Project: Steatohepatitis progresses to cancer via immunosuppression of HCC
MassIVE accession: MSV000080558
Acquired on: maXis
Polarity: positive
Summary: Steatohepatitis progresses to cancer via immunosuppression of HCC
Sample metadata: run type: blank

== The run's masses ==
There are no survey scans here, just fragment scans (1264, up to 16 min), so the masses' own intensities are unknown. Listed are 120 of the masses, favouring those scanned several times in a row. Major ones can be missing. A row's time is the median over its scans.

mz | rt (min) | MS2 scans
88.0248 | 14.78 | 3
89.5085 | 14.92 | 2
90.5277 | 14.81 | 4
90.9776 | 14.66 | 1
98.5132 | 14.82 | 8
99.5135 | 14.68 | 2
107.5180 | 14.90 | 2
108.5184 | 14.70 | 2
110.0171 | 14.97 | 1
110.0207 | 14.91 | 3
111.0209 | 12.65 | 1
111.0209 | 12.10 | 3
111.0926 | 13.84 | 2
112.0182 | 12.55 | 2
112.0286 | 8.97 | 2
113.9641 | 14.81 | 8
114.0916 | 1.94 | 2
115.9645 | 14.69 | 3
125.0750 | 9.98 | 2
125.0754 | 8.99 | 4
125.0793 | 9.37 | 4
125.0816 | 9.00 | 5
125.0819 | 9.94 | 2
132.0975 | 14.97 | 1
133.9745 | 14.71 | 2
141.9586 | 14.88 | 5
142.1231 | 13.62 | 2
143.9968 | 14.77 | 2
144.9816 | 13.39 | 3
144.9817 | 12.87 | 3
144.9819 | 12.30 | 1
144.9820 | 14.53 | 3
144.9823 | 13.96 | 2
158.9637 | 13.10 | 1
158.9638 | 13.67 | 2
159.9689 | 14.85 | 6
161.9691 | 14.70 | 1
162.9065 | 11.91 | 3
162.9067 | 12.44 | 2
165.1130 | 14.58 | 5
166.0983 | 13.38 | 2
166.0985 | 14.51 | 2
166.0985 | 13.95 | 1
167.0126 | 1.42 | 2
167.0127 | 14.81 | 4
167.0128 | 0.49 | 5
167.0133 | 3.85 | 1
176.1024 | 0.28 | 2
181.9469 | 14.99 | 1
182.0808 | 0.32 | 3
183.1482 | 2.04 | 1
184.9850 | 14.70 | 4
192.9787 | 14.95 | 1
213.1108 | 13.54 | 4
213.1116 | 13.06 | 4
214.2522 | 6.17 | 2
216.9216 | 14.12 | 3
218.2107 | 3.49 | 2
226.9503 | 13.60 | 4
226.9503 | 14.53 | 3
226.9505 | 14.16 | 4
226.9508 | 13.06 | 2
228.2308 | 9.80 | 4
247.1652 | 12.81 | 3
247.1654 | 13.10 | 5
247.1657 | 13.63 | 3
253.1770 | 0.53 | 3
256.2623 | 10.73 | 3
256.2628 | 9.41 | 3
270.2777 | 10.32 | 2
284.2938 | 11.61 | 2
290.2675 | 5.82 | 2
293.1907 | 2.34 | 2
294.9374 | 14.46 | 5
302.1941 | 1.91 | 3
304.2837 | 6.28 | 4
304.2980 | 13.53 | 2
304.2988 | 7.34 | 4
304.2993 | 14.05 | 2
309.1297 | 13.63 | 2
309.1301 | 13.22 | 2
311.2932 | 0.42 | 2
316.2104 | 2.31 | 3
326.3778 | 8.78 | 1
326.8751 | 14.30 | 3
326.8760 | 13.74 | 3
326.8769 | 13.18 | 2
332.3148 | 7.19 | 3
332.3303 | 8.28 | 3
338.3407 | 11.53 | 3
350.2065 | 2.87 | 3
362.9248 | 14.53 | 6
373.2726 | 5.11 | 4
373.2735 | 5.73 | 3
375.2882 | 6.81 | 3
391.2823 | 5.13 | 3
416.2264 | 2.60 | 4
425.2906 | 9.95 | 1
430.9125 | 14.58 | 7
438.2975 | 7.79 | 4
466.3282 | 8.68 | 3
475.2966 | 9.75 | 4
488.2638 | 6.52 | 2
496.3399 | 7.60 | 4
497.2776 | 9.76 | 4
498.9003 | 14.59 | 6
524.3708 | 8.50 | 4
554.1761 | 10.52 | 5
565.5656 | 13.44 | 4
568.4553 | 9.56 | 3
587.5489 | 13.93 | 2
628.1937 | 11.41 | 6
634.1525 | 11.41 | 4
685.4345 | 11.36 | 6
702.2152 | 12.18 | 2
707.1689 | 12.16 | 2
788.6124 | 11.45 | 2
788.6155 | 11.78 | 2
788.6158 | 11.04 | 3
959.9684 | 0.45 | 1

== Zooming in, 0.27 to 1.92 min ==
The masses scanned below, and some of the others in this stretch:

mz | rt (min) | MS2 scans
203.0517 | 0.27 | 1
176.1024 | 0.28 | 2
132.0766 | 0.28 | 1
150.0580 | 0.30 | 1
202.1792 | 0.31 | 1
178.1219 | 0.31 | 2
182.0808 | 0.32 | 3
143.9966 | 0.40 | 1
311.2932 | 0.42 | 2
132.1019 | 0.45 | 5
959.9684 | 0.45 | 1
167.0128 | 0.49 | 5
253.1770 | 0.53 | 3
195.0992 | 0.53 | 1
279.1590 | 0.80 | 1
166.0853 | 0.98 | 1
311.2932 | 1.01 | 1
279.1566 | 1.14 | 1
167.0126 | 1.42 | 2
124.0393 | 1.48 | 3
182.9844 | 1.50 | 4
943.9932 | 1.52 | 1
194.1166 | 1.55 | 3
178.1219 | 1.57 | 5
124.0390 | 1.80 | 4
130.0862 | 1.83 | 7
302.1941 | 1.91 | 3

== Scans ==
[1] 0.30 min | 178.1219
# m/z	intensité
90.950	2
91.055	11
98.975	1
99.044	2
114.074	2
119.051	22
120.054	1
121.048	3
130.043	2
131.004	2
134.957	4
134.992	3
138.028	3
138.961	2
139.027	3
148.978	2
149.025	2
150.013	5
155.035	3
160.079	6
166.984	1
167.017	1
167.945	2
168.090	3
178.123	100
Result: Ion formula probably C11H16NO+.
Peak assignments: 178.123 precursor; 119.051 C8H7O+ (C3H9N lost); 91.055 C7H7+ (C4H9NO lost)

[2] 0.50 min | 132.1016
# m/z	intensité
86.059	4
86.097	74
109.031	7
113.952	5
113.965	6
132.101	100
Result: Likely formula C6H13NO2 ([M+H]+, ion C6H14NO2+).
Chance of each structure for C6H13NO2 [M+H]+: Leucine, CC(C)CC(N)C(=O)O: 0.09; Isoleucine, CCC(C)C(N)C(=O)O: 0.03; none of these: 0.88
Peak assignments: 132.101 precursor; 86.097 C5H12N+ (CH2O2 lost); 86.059 C4H8NO+ (C2H6O lost)

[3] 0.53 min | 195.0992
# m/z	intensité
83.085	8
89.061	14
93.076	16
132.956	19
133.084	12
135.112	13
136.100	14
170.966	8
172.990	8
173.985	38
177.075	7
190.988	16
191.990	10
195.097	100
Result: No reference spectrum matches. No confident formula. Fragments with one fitting formula: 89.061 C4H9O2+, 83.085 C6H11+. Possible markers: 89.061 (polyethylene glycol unit).

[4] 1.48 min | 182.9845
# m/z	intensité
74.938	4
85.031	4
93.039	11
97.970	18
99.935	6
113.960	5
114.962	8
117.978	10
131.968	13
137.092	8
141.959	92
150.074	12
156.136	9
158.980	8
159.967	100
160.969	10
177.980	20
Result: Likely inorganic or metal-containing ion.

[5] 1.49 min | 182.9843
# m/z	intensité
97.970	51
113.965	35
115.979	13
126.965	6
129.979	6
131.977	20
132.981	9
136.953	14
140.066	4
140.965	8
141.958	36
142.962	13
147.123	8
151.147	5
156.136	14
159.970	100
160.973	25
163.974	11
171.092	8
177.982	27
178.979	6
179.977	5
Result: Likely inorganic or metal-containing ion.

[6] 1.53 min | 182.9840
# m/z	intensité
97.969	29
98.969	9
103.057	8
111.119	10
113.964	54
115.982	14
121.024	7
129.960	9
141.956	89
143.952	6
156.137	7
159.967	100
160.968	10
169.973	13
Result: Likely inorganic or metal-containing ion.

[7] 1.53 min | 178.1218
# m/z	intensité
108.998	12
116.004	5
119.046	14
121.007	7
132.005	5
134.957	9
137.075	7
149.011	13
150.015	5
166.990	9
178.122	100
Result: The ion is C11H16NO+. A better scan would help confirm this.

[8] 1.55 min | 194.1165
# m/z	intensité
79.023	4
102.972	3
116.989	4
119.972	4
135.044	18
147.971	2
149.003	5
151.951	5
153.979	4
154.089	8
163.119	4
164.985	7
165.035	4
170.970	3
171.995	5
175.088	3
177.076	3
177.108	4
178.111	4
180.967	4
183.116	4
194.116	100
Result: Ion formula probably C11H16NO2+. A better scan would help confirm this.

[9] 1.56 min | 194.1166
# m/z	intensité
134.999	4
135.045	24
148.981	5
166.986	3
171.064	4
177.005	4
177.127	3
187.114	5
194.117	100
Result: The ion is C11H16NO2+. A better scan would help confirm this.

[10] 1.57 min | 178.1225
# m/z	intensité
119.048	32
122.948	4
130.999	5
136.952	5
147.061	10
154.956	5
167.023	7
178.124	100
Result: The ion is C11H16NO+. A better scan would help confirm this.

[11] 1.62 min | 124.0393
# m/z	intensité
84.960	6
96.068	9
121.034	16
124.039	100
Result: The ion is C6H6NO2+. A better scan would help confirm this.

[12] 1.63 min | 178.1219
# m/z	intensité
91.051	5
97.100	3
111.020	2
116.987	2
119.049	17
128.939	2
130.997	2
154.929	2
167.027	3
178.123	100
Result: Ion formula probably C11H16NO+.
Peak assignments: 178.123 precursor; 119.049 C8H7O+ (C3H9N lost); 97.100 C7H13+ (C4H3NO lost)

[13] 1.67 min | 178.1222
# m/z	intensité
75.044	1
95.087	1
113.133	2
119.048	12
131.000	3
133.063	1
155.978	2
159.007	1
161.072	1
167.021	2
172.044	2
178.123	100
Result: The ion is C11H16NO+. A better scan would help confirm this.

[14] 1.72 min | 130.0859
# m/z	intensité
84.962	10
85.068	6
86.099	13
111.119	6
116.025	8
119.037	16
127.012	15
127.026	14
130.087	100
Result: Ion formula probably C6H12NO2+.

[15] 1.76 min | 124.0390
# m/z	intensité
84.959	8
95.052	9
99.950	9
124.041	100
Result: Ion formula probably C6H6NO2+. A better scan would help confirm this.

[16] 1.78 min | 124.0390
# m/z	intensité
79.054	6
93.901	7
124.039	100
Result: Ion formula probably C6H6NO2+. A better scan would help confirm this.

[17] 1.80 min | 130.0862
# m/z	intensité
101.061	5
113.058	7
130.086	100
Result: The ion is C6H12NO2+. A better scan would help confirm this.
Peak assignments: 130.086 precursor; 113.058 C6H9O2+ (NH3 lost)

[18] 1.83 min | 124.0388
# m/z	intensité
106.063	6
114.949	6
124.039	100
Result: Ion formula probably C6H6NO2+. A better scan would help confirm this.

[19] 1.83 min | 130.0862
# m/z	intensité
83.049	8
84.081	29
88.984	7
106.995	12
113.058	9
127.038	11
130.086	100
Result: Likely formula C6H11NO2 ([M+H]+, ion C6H12NO2+).
Chance of each structure for C6H11NO2 [M+H]+: cycloleucine, NC1(C(=O)O)CCCC1: 0.10; 2-(aminomethyl)-3-methylbut-3-enoic acid, C=C(C)C(CN)C(=O)O: 0.04; Pipecolic acid, O=C(O)C1CCCCN1: 0.03; none of these: 0.83
Peak assignments: 130.086 precursor; 113.058 C6H9O2+ (NH3 lost); 84.081 C5H10N+ (CH2O2 lost); 83.049 C5H7O+ (CH5NO lost)

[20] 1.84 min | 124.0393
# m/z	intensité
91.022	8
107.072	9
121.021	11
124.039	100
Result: Ion formula probably C6H6NO2+. A better scan would help confirm this.

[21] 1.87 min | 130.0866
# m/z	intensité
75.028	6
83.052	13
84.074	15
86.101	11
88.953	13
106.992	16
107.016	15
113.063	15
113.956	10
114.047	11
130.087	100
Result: The ion is C6H12NO2+. A better scan would help confirm this.

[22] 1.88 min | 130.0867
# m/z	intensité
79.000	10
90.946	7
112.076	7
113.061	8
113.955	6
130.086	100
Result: The ion is C6H12NO2+.

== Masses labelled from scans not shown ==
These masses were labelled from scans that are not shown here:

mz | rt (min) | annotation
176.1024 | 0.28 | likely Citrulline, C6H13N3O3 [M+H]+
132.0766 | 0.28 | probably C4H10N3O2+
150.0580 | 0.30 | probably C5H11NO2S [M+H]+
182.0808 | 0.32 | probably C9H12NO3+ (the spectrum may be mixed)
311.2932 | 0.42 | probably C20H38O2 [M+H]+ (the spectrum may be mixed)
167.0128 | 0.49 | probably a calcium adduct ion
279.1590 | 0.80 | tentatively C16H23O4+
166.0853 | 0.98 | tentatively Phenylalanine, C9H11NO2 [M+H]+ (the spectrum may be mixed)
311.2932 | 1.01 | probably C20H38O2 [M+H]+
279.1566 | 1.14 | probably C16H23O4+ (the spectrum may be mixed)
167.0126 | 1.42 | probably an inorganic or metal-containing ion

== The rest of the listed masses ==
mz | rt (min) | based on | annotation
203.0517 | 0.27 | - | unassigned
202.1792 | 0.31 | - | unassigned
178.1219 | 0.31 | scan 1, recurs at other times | tentatively C11H16NO+ (perhaps background, or a peak's tail)
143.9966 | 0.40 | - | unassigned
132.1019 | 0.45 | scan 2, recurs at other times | probably C6H13NO2 [M+H]+ (perhaps background, or a peak's tail)
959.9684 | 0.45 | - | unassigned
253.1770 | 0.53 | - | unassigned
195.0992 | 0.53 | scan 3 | unassigned
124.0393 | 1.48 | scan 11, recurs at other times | probably C6H6NO2+ (perhaps background, or a peak's tail)
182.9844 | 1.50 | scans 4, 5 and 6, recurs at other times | probably an inorganic or metal-containing ion (perhaps background, or a peak's tail)
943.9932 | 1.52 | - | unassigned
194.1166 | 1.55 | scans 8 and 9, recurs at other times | tentatively C11H16NO2+ (perhaps background, or a peak's tail)
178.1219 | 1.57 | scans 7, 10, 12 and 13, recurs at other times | probably C11H16NO+ (perhaps background, or a peak's tail)
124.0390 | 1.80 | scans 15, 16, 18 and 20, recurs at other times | tentatively C6H6NO2+ (perhaps background, or a peak's tail)
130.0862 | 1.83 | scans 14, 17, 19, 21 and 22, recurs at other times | probably C6H11NO2 [M+H]+ (perhaps background, or a peak's tail)
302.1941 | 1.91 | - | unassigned